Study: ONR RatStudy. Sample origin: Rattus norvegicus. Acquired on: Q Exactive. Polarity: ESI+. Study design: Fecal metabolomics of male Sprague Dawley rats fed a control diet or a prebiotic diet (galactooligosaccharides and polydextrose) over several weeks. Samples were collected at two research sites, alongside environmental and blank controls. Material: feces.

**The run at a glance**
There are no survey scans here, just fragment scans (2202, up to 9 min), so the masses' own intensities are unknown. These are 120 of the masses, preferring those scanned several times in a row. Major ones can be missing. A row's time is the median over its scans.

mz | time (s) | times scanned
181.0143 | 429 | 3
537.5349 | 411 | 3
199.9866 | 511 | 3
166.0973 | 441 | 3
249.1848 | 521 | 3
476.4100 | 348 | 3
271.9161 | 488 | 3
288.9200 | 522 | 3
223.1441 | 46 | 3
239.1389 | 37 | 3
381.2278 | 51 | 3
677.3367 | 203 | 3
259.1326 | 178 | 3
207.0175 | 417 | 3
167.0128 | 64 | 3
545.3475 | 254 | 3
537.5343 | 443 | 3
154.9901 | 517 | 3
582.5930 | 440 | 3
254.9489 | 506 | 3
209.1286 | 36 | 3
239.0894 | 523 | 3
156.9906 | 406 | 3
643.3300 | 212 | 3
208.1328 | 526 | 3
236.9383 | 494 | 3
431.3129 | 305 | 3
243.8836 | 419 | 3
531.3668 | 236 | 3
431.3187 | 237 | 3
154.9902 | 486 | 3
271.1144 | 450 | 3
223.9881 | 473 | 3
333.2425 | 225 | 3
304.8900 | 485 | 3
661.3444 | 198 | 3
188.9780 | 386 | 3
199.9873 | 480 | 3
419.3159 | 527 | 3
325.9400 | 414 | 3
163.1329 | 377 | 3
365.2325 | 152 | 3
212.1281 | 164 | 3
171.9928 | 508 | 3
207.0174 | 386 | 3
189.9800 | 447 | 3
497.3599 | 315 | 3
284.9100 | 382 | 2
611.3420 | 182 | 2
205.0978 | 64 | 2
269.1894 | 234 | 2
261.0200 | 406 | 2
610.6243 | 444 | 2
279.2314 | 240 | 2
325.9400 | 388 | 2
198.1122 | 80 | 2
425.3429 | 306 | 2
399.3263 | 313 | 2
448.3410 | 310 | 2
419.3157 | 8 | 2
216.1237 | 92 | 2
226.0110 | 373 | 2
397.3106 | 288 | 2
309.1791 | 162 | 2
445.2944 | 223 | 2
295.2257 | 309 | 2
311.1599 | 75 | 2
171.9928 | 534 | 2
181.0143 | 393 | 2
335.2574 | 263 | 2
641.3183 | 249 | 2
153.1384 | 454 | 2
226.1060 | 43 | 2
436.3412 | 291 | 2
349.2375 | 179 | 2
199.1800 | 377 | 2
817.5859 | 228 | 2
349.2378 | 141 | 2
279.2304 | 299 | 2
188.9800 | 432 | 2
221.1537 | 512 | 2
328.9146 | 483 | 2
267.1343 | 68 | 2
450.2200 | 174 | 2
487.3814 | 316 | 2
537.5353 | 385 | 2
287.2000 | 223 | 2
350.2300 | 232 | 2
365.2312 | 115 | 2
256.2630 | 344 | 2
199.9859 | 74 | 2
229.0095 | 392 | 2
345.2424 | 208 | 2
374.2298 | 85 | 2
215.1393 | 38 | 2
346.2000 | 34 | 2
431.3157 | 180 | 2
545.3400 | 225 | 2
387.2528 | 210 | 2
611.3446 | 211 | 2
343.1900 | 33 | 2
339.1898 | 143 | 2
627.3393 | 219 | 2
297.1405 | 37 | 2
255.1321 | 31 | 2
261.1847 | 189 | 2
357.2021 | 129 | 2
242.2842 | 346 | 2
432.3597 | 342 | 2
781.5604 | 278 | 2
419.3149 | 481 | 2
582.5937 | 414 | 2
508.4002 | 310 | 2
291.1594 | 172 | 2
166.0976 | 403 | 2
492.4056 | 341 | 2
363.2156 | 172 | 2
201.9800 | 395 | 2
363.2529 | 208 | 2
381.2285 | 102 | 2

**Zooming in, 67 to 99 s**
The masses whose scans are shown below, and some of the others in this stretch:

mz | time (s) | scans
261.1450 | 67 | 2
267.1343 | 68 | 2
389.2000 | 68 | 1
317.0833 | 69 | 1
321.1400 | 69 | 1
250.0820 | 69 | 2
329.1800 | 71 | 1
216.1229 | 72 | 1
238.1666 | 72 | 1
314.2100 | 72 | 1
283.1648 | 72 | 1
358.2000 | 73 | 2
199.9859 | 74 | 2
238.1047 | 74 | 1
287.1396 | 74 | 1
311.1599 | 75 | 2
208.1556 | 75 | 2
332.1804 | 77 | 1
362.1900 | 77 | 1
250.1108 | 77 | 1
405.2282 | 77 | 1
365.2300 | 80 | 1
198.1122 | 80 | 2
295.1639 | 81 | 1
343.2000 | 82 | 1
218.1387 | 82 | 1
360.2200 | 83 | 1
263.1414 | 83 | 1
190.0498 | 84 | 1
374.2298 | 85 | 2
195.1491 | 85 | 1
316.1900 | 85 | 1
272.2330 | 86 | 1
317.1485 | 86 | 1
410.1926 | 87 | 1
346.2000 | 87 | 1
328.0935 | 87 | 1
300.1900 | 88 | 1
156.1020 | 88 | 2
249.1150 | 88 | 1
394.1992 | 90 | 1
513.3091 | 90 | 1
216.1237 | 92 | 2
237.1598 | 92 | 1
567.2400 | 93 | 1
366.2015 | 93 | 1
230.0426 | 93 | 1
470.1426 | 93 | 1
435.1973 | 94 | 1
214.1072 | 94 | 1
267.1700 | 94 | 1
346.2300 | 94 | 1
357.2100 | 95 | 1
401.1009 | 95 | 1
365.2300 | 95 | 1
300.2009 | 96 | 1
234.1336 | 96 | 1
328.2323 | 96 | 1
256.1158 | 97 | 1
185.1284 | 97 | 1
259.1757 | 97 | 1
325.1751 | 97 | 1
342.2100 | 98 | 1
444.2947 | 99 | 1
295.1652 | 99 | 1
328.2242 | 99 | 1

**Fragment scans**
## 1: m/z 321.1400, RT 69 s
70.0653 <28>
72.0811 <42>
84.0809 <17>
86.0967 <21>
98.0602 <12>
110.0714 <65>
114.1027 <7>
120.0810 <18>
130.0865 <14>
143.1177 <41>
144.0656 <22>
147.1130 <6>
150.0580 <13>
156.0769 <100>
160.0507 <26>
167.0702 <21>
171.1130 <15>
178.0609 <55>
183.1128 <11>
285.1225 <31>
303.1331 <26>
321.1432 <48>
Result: By mass alone: 144.0656 C6H10NO3+, 130.0865 C6H12NO2+, 120.0810 C8H10N+, 98.0602 C5H8NO+, 86.0967 C5H12N+, 84.0809 C5H10N+, 72.0811 C4H10N+, 70.0653 C4H8N+. Commonly read as 120.0810 (phenylalanine immonium), 86.0967 (leucine or isoleucine immonium), 84.0809 (lysine or pipecolate immonium), though other structures fit.

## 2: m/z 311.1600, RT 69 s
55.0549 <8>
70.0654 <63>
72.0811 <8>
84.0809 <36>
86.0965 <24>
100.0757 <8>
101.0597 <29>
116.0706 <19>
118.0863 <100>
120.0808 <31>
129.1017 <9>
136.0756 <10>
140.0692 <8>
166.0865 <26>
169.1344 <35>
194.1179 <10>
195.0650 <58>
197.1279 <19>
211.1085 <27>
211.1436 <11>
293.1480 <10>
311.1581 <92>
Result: Ion formula probably C15H23N2O5+.
Assigned peaks:
m/z 55.0549 C4H7+
m/z 70.0654 C4H8N+
m/z 72.0811 C4H10N+
m/z 84.0809 C5H10N+
m/z 86.0965 C5H12N+
m/z 100.0757 C5H10NO+
m/z 101.0597 C5H9O2+
m/z 116.0706 C5H10NO2+
m/z 118.0863 C5H12NO2+
m/z 120.0808 C8H10N+
m/z 129.1017 C6H13N2O+
m/z 136.0756 C8H10NO+
m/z 166.0865 C9H12NO2+
m/z 169.1344 C9H17N2O+
m/z 194.1179 C11H16NO2+
m/z 195.0650 C10H11O4+
m/z 197.1279 C10H17N2O2+
m/z 211.1085 C10H15N2O3+
m/z 211.1436 C11H19N2O2+
m/z 293.1480 C15H21N2O4+ (H2O lost)
m/z 311.1581 C15H23N2O5+ precursor

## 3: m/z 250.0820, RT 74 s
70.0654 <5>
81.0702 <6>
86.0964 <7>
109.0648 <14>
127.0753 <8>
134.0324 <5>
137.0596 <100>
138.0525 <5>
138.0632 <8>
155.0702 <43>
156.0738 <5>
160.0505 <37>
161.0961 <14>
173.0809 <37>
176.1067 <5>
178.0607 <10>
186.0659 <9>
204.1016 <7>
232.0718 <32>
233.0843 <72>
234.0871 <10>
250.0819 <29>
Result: The ion is C11H12N3O4+.
Assigned peaks:
m/z 70.0654 C4H8N+
m/z 81.0702 C6H9+
m/z 109.0648 C7H9O+
m/z 137.0596 C8H9O2+
m/z 155.0702 C8H11O3+ (C3HN3O lost)
m/z 160.0505 C8H6N3O+ (C3H6O3 lost)
m/z 178.0607 C8H8N3O2+ (C3H4O2 lost)
m/z 186.0659 C10H8N3O+ (CH2O2 + H2O lost)
m/z 232.0718 C11H10N3O3+ (H2O lost)
m/z 250.0819 C11H12N3O4+ precursor

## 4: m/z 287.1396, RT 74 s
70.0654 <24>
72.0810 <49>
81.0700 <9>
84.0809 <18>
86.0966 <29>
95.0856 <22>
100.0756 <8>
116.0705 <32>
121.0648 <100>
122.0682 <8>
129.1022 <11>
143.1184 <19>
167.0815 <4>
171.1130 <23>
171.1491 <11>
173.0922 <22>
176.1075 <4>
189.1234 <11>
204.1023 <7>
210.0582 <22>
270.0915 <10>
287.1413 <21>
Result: Ion formula probably C16H19N2O3+.
Assigned peaks:
m/z 70.0654 C4H8N+
m/z 72.0810 C4H10N+
m/z 81.0700 C6H9+
m/z 84.0809 C5H10N+
m/z 86.0966 C5H12N+
m/z 95.0856 C7H11+
m/z 100.0756 C5H10NO+
m/z 116.0705 C5H10NO2+
m/z 121.0648 C8H9O+
m/z 129.1022 C6H13N2O+
m/z 167.0815 C8H11N2O2+
m/z 171.1130 C8H15N2O2+
m/z 173.0922 C7H13N2O3+
m/z 176.1075 C11H14NO+
m/z 204.1023 C12H14NO2+ (C4H5NO lost)
m/z 287.1413 C16H19N2O3+ precursor

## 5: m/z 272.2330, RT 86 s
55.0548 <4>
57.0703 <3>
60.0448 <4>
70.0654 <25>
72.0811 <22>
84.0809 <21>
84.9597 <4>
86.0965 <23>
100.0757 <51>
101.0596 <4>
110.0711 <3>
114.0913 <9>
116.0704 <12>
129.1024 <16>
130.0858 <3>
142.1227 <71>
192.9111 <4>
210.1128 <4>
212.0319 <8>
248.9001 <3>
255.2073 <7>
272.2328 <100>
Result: Ion C14H30N3O2+, likely [M+H]+ of C14H29N3O2; structure open.
Assigned peaks:
m/z 55.0548 C4H7+
m/z 57.0703 C4H9+
m/z 60.0448 C2H6NO+
m/z 70.0654 C4H8N+
m/z 72.0811 C4H10N+
m/z 84.0809 C5H10N+
m/z 86.0965 C5H12N+
m/z 100.0757 C5H10NO+
m/z 101.0596 C5H9O2+
m/z 110.0711 C5H8N3+
m/z 114.0913 C6H12NO+
m/z 116.0704 C5H10NO2+
m/z 129.1024 C6H13N2O+
m/z 130.0858 C6H12NO2+
m/z 142.1227 C8H16NO+
m/z 255.2073 C14H27N2O2+ (NH3 lost)
m/z 272.2328 C14H30N3O2+ precursor

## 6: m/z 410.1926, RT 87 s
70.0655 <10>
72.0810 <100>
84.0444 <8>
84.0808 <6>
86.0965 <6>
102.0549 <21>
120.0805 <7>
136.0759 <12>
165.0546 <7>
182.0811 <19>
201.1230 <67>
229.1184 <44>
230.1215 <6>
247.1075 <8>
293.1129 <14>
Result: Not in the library, but it fragments like Glu-Val-Phe (CC(C)C(NC(=O)C(N)CCC(=O)O)C(=O)NC(Cc1ccccc1)C(=O)O) offset by +15.9949 = +O. Formula C19H27N3O7, [M+H]+. The link is tentative.
Assigned peaks:
m/z 70.0655 C4H8N+
m/z 72.0810 C4H10N+
m/z 84.0444 C4H6NO+
m/z 84.0808 C5H10N+
m/z 86.0965 C5H12N+
m/z 102.0549 C4H8NO2+
m/z 120.0805 C8H10N+
m/z 136.0759 C8H10NO+
m/z 165.0546 C9H9O3+
m/z 182.0811 C9H12NO3+
m/z 201.1230 C9H17N2O3+
m/z 229.1184 C10H17N2O4+

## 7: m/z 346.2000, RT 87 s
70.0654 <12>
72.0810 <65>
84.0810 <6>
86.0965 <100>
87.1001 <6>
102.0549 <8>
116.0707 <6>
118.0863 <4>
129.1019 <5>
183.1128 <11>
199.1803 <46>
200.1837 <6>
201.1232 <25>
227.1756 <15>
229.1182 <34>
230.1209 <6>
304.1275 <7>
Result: By mass alone: 116.0707 C5H10NO2+, 102.0549 C4H8NO2+, 86.0965 C5H12N+, 84.0810 C5H10N+, 72.0810 C4H10N+, 70.0654 C4H8N+. Commonly read as 86.0965 (leucine or isoleucine immonium), though other structures fit.

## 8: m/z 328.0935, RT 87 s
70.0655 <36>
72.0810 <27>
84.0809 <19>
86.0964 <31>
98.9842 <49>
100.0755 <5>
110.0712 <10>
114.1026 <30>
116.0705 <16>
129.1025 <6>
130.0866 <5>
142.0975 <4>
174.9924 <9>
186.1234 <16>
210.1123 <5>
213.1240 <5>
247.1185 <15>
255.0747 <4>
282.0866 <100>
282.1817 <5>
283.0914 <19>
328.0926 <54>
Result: By mass alone: 116.0705 C5H10NO2+, 110.0712 C5H8N3+, 86.0964 C5H12N+, 84.0809 C5H10N+, 72.0810 C4H10N+, 70.0655 C4H8N+. Commonly read as 86.0964 (leucine or isoleucine immonium), 84.0809 (lysine or pipecolate immonium), 70.0655 (proline immonium), though other structures fit.

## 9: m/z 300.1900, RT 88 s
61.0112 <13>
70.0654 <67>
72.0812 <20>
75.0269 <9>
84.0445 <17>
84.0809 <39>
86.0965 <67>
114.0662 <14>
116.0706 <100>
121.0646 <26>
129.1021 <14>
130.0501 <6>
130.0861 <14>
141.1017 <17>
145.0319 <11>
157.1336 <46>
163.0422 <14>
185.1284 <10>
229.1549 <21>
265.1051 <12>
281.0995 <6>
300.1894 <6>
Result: Ion C14H26N3O4+, likely [M+H]+ of C14H25N3O4; structure open. Likely class: Carboxylic acids and derivatives.
Candidates for C14H25N3O4 [M+H]+, with the chance of each:
Ala-Ile-Pro, CCC(C)C(NC(=O)C(C)N)C(=O)N1CCCC1C(=O)O, p=34%
Ala-Leu-Pro, CC(C)CC(NC(=O)C(C)N)C(=O)N1CCCC1C(=O)O, p=9%
Leu-Ala-Pro, CC(C)CC(N)C(=O)NC(C)C(=O)N1CCCC1C(=O)O, p=4%
none of these, p=53%
Assigned peaks:
m/z 70.0654 C4H8N+
m/z 72.0812 C4H10N+
m/z 84.0445 C4H6NO+
m/z 84.0809 C5H10N+
m/z 86.0965 C5H12N+
m/z 114.0662 C4H8N3O+
m/z 116.0706 C5H10NO2+
m/z 121.0646 C8H9O+
m/z 129.1021 C6H13N2O+
m/z 130.0501 C5H8NO3+
m/z 130.0861 C6H12NO2+
m/z 141.1017 C7H13N2O+
m/z 157.1336 C8H17N2O+
m/z 185.1284 C9H17N2O2+
m/z 229.1549 C11H21N2O3+ (C3H5NO lost)
m/z 300.1894 C14H26N3O4+ precursor

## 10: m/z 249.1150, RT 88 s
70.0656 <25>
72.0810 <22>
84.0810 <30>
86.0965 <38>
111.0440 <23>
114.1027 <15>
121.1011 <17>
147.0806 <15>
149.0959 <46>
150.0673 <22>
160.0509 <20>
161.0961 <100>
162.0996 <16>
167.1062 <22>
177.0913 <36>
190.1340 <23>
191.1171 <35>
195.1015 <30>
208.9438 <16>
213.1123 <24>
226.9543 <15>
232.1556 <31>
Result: By mass alone: 121.1011 C9H13+, 84.0810 C5H10N+, 70.0656 C4H8N+. Commonly read as 84.0810 (lysine or pipecolate immonium), 70.0656 (proline immonium), though other structures fit. Candidate ion formulas, none certain: C14H18ClN2+, score 0.22.

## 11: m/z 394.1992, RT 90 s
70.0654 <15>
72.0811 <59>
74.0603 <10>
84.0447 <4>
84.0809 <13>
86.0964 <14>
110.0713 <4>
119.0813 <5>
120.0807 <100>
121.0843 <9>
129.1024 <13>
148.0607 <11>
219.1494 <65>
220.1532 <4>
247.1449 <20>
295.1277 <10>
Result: Ion C19H28N3O6+, likely [M+H]+ of C19H27N3O6; structure open. This scan alone may not settle the call.
Candidates for C19H27N3O6 [M+H]+, with the chance of each:
Phe-Val-Glu, CC(C)C(NC(=O)C(N)Cc1ccccc1)C(=O)NC(CCC(=O)O)C(=O)O, p=17%
Val-Phe-Glu, CC(C)C(N)C(=O)NC(Cc1ccccc1)C(=O)NC(CCC(=O)O)C(=O)O, p=4%
none of these, p=79%
Assigned peaks:
m/z 70.0654 C4H8N+
m/z 72.0811 C4H10N+
m/z 74.0603 C3H8NO+
m/z 84.0447 C4H6NO+
m/z 84.0809 C5H10N+
m/z 86.0964 C5H12N+
m/z 110.0713 C5H8N3+
m/z 119.0813 C4H11N2O2+
m/z 120.0807 C8H10N+
m/z 129.1024 C6H13N2O+
m/z 148.0607 C5H10NO4+
m/z 219.1494 C13H19N2O+
m/z 247.1449 C14H19N2O2+
m/z 295.1277 C14H19N2O5+ (C5H9NO lost)

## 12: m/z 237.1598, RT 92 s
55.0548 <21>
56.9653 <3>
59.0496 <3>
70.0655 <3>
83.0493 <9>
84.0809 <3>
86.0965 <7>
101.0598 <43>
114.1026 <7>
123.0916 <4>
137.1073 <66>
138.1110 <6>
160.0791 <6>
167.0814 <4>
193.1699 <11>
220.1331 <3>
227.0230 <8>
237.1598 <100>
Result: The ion is C13H21N2O2+.
Assigned peaks:
m/z 55.0548 C4H7+
m/z 59.0496 C3H7O+
m/z 70.0655 C4H8N+
m/z 83.0493 C5H7O+
m/z 84.0809 C5H10N+
m/z 86.0965 C5H12N+
m/z 101.0598 C5H9O2+
m/z 123.0916 C7H11N2+
m/z 137.1073 C8H13N2+
m/z 167.0814 C8H11N2O2+ (C5H10 lost)
m/z 193.1699 C12H21N2+ (CO2 lost)
m/z 220.1331 C13H18NO2+ (NH3 lost)
m/z 237.1598 C13H21N2O2+ precursor

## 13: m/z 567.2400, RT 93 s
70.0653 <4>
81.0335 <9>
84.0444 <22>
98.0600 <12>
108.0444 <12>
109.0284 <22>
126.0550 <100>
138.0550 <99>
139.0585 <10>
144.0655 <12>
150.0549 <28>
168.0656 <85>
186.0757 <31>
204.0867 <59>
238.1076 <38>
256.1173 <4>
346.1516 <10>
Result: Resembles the [M+H]+ spectrum of (NAG)(DAM)-None (CC(=O)NC1C(OC2C(COC(C)=O)OC(O)C(NC(C)=O)C2OC(C)C(=O)O)OC(CO)C(O)C1O, m/z 539.2083); the precursor differs by +C2H4. So [M+H]+ of C23H38N2O14. The scaffold is a hypothesis.
Assigned peaks:
m/z 126.0550 C6H8NO2+
m/z 138.0550 C7H8NO2+
m/z 144.0655 C6H10NO3+
m/z 150.0549 C8H8NO2+
m/z 168.0656 C8H10NO3+
m/z 186.0757 C8H12NO4+
m/z 204.0867 C8H14NO5+
m/z 238.1076 C12H16NO4+
m/z 256.1173 C12H18NO5+

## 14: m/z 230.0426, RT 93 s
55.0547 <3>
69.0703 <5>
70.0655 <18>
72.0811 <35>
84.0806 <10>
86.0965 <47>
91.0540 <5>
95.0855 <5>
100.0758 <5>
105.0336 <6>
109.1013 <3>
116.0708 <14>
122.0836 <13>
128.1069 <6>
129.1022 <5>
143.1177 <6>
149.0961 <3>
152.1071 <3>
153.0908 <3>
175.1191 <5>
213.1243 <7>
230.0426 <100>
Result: The ion is C10H9NNaO4+. Another ion of the same compound would help confirm this.

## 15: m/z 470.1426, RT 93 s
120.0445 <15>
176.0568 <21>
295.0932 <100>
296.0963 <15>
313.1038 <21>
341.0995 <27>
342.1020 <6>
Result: Ion C20H20N7O7+, likely [M+H]+ of C20H19N7O7; structure open. Likely class: Carboxylic acids and derivatives.
Candidates for C20H19N7O7 [M+H]+, with the chance of each:
N=c1nc(O)c2nc(CN(C=O)c3ccc(C(=O)NC(CCC(=O)O)C(=O)O)cc3)cnc2[nH]1, p=45%
none of these, p=55%
Assigned peaks:
m/z 120.0445 C7H6NO+
m/z 176.0568 C7H6N5O+
m/z 341.0995 C15H13N6O4+

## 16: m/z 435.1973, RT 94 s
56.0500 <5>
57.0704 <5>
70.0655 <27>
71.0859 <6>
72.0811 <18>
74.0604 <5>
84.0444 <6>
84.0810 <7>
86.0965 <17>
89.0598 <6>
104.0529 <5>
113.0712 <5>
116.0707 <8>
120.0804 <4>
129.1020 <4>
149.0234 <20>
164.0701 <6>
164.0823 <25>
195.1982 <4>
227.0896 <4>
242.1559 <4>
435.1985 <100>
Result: By mass alone: 120.0804 C8H10N+, 116.0707 C5H10NO2+, 113.0712 C5H9N2O+, 89.0598 C4H9O2+, 86.0965 C5H12N+, 84.0810 C5H10N+, 84.0444 C4H6NO+, 74.0604 C3H8NO+, 72.0811 C4H10N+, 71.0859 C5H11+, 70.0655 C4H8N+, 57.0704 C4H9+, 56.0500 C3H6N+. Commonly read as 120.0804 (phenylalanine immonium), 89.0598 (polyethylene glycol unit), 86.0965 (leucine or isoleucine immonium), though other structures fit.

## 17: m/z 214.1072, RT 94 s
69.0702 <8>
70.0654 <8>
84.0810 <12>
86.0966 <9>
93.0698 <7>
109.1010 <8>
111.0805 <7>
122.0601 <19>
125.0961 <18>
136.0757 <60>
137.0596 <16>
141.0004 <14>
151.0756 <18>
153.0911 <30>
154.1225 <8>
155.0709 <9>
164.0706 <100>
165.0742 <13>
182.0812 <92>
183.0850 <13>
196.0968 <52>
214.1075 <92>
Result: Ion C10H16NO4+, likely [M+H]+ of C10H15NO4; structure open.
Assigned peaks:
m/z 69.0702 C5H9+
m/z 70.0654 C4H8N+
m/z 84.0810 C5H10N+
m/z 86.0966 C5H12N+
m/z 93.0698 C7H9+
m/z 109.1010 C8H13+
m/z 111.0805 C7H11O+
m/z 122.0601 C7H8NO+ (C3H8O3 lost)
m/z 125.0961 C8H13O+ (C2H3NO3 lost)
m/z 136.0757 C8H10NO+ (C2H6O3 lost)
m/z 137.0596 C8H9O2+ (C2H7NO2 lost)
m/z 151.0756 C9H11O2+ (CH5NO2 lost)
m/z 153.0911 C9H13O2+ (CH3NO2 lost)
m/z 155.0709 C8H11O3+ (C2H5NO lost)
m/z 164.0706 C9H10NO2+
m/z 182.0812 C9H12NO3+ (CH4O lost)
m/z 196.0968 C10H14NO3+ (H2O lost)
m/z 214.1075 C10H16NO4+ precursor

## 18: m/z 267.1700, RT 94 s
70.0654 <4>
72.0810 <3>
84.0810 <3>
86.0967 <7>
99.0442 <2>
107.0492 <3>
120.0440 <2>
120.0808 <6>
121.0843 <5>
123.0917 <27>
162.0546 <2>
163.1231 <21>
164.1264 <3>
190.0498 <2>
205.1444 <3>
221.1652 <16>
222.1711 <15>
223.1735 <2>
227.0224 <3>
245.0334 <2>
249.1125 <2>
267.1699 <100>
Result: Ion formula probably C14H23N2O3+.
Assigned peaks:
m/z 70.0654 C4H8N+
m/z 72.0810 C4H10N+
m/z 84.0810 C5H10N+
m/z 86.0967 C5H12N+
m/z 99.0442 C5H7O2+
m/z 107.0492 C7H7O+
m/z 120.0440 C7H6NO+
m/z 120.0808 C8H10N+
m/z 123.0917 C7H11N2+
m/z 163.1231 C10H15N2+
m/z 221.1652 C13H21N2O+ (CH2O2 lost)
m/z 267.1699 C14H23N2O3+ precursor

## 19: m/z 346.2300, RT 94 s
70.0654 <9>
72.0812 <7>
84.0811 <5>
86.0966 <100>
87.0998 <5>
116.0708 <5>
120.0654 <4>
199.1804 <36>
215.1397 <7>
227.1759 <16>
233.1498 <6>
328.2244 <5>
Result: By mass alone: 116.0708 C5H10NO2+, 86.0966 C5H12N+, 84.0811 C5H10N+, 72.0812 C4H10N+, 70.0654 C4H8N+. Commonly read as 86.0966 (leucine or isoleucine immonium), though other structures fit.

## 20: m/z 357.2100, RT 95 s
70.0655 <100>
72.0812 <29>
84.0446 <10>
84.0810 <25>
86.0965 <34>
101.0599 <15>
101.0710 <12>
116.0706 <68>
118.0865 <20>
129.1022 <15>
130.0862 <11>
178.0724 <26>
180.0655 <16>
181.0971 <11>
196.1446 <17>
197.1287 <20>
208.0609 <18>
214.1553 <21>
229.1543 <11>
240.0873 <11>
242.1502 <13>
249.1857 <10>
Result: By mass alone: 118.0865 C5H12NO2+, 116.0706 C5H10NO2+, 101.0710 C4H9N2O+, 101.0599 C5H9O2+, 86.0965 C5H12N+, 84.0810 C5H10N+, 84.0446 C4H6NO+, 72.0812 C4H10N+, 70.0655 C4H8N+. Commonly read as 86.0965 (leucine or isoleucine immonium), 84.0810 (lysine or pipecolate immonium), 70.0655 (proline immonium), though other structures fit.

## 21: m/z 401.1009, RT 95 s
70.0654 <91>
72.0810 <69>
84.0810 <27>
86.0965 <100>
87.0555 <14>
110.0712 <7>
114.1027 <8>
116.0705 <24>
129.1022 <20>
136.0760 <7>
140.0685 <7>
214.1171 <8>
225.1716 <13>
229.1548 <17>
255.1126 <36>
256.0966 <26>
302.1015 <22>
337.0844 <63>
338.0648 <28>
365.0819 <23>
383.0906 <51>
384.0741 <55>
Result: Precursor loses NH3 to 384.0741, H2O to 383.0906, CH2O2 + H2O to 337.0844. Candidate ion formulas, none certain: C16H21N2O8S+, score 0.87. If right, neutral C16H20N2O8S, [M+H]+. Under C16H21N2O8S+: fragment formulas: 384.0741 C16H18NO8S+, 383.0906 C16H19N2O7S+, 365.0819 C16H17N2O6S+, 337.0844 C15H17N2O5S+, 302.1015 C16H16NO5+, 256.0966 C15H14NO3+, 255.1126 C15H15N2O2+, 136.0760 C8H10NO+, 129.1022 C6H13N2O+, 116.0705 C5H10NO2+, 87.0555 C3H7N2O+, 86.0965 C5H12N+, 84.0810 C5H10N+, 72.0810 C4H10N+, 70.0654 C4H8N+.

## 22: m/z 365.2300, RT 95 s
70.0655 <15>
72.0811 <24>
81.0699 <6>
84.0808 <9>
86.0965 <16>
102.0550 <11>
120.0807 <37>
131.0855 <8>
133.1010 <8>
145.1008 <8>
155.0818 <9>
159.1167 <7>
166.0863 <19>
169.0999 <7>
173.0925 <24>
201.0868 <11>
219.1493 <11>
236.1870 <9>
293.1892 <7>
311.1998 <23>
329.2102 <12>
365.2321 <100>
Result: Precursor loses 2 H2O to 329.2102, 3 H2O to 311.1998, C5H7NO3 to 236.1870. By mass alone: 159.1167 C12H15+, 145.1008 C11H13+, 133.1010 C10H13+, 131.0855 C10H11+, 120.0807 C8H10N+, 102.0550 C4H8NO2+, 86.0965 C5H12N+, 84.0808 C5H10N+, 81.0699 C6H9+, 72.0811 C4H10N+, 70.0655 C4H8N+. Commonly read as 120.0807 (phenylalanine immonium), 86.0965 (leucine or isoleucine immonium), 84.0808 (lysine or pipecolate immonium), though other structures fit.

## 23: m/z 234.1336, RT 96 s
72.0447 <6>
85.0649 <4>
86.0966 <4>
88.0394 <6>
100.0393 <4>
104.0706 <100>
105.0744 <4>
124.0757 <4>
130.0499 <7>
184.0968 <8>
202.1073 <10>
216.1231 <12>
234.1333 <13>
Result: Tentatively Methyl pantothenate, COC(=O)CCNC(=O)C(O)C(C)(C)CO (C10H19NO5, [M+H]+).
Candidates for C10H19NO5 [M+H]+, with the chance of each:
Methyl pantothenate, COC(=O)CCNC(=O)C(O)C(C)(C)CO, p=64%
none of these, p=36%
Assigned peaks:
m/z 72.0447 C3H6NO+
m/z 85.0649 C5H9O+
m/z 86.0966 C5H12N+
m/z 88.0394 C3H6NO2+
m/z 100.0393 C4H6NO2+
m/z 104.0706 C4H10NO2+
m/z 124.0757 C7H10NO+
m/z 130.0499 C5H8NO3+
m/z 184.0968 C9H14NO3+
m/z 202.1073 C9H16NO4+ (CH4O lost)
m/z 216.1231 C10H18NO4+ (H2O lost)
m/z 234.1333 C10H20NO5+ precursor

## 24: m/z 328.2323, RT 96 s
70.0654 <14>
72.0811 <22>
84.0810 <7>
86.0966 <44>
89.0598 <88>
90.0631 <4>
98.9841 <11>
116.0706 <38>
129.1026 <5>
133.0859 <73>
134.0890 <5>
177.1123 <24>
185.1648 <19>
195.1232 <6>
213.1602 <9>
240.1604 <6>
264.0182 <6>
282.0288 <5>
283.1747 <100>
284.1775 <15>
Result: Ion formula probably C14H34NO7+.
Assigned peaks:
m/z 89.0598 C4H9O2+
m/z 133.0859 C6H13O3+
m/z 177.1123 C8H17O4+
m/z 195.1232 C8H19O5+
m/z 240.1604 C13H22NO3+
m/z 283.1747 C12H27O7+ (C2H7N lost)

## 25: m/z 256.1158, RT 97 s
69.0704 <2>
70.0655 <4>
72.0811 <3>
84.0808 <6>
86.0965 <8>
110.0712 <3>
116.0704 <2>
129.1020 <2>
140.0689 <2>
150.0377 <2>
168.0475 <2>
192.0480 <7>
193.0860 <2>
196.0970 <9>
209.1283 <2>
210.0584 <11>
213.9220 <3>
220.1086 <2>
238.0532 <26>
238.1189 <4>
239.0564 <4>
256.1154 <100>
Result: Elutes with scan 23, and together they fit one molecule, C10H19NO5, as [M+H]+ there and [M+Na]+ here. That would make the ion C10H19NNaO5+.

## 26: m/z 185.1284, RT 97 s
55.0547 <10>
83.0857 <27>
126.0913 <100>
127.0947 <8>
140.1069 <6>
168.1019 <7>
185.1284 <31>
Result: The ion is C9H17N2O2+.
Assigned peaks:
m/z 55.0547 C4H7+
m/z 83.0857 C6H11+
m/z 126.0913 C7H12NO+ (C2H5NO lost)
m/z 140.1069 C8H14NO+ (CH3NO lost)
m/z 168.1019 C9H14NO2+ (NH3 lost)
m/z 185.1284 C9H17N2O2+ precursor

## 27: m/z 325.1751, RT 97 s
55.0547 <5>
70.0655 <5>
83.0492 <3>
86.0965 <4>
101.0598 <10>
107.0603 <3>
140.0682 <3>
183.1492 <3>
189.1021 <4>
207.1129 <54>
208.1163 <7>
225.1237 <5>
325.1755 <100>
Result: Ion formula probably C16H25N2O5+. This scan alone may not settle the call.
Assigned peaks:
m/z 55.0547 C4H7+
m/z 70.0655 C4H8N+
m/z 83.0492 C5H7O+
m/z 86.0965 C5H12N+
m/z 101.0598 C5H9O2+
m/z 107.0603 C6H7N2+
m/z 183.1492 C10H19N2O+
m/z 189.1021 C11H13N2O+
m/z 207.1129 C11H15N2O2+
m/z 225.1237 C11H17N2O3+
m/z 325.1755 C16H25N2O5+ precursor

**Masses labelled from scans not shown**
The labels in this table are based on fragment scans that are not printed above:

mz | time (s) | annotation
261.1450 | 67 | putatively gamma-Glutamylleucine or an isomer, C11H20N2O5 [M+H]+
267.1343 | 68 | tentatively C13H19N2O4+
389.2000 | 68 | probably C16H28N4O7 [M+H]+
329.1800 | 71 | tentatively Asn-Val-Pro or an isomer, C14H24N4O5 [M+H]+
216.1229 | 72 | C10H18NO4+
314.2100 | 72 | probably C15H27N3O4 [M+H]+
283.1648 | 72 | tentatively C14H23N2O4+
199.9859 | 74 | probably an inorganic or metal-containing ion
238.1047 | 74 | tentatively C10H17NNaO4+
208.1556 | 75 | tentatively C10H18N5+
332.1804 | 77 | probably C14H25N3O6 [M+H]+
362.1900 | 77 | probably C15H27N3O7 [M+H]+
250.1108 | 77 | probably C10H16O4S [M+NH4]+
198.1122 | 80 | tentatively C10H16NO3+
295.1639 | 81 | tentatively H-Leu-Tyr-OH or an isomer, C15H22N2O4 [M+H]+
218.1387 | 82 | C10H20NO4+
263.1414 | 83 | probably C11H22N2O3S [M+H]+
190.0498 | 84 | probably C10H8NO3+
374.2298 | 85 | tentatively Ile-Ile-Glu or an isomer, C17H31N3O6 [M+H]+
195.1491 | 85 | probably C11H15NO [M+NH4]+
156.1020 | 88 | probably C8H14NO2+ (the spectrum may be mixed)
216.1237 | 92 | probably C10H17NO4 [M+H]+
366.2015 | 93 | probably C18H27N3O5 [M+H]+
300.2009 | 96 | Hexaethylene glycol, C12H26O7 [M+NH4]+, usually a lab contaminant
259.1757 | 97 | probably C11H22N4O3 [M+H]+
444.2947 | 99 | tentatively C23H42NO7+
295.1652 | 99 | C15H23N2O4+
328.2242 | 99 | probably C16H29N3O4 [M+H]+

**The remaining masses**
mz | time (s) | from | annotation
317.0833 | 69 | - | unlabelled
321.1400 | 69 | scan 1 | unlabelled
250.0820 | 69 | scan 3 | C11H12N3O4+
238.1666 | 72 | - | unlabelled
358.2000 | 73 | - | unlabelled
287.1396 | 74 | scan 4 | tentatively C16H19N2O3+
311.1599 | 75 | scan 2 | tentatively C15H23N2O5+
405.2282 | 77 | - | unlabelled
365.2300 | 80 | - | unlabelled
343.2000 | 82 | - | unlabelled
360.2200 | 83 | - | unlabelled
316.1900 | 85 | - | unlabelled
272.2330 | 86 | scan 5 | probably C14H29N3O2 [M+H]+
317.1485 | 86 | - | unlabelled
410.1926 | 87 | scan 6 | probably C19H27N3O7 [M+H]+
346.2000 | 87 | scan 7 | unlabelled
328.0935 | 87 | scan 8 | unlabelled
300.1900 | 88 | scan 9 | probably C14H25N3O4 [M+H]+
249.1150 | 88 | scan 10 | unlabelled
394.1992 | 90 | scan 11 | probably C19H27N3O6 [M+H]+
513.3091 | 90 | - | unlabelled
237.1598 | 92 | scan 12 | C13H21N2O2+
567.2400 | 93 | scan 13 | probably C23H38N2O14 [M+H]+
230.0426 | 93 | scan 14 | probably C10H9NNaO4+
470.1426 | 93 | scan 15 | probably C20H19N7O7 [M+H]+
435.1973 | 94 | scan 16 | unlabelled
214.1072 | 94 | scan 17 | probably C10H15NO4 [M+H]+
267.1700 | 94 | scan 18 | tentatively C14H23N2O3+
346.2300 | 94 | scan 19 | unlabelled
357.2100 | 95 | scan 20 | unlabelled
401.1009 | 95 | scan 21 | unlabelled
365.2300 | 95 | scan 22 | unlabelled
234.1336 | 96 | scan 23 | tentatively Methyl pantothenate, C10H19NO5 [M+H]+
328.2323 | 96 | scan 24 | tentatively C14H34NO7+, in a PEG-type series, so probably a contaminant
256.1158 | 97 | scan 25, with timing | probably [M+Na]+ of the molecule that gives 234.1336 (tentatively Methyl pantothenate)
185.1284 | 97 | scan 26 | C9H17N2O2+
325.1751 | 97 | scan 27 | tentatively C16H25N2O5+
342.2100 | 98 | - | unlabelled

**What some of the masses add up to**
- At 96 s, 2 masses probably come from one molecule, tentatively Methyl pantothenate (C10H19NO5): 234.1336 [M+H]+ and 256.1158 [M+Na]+.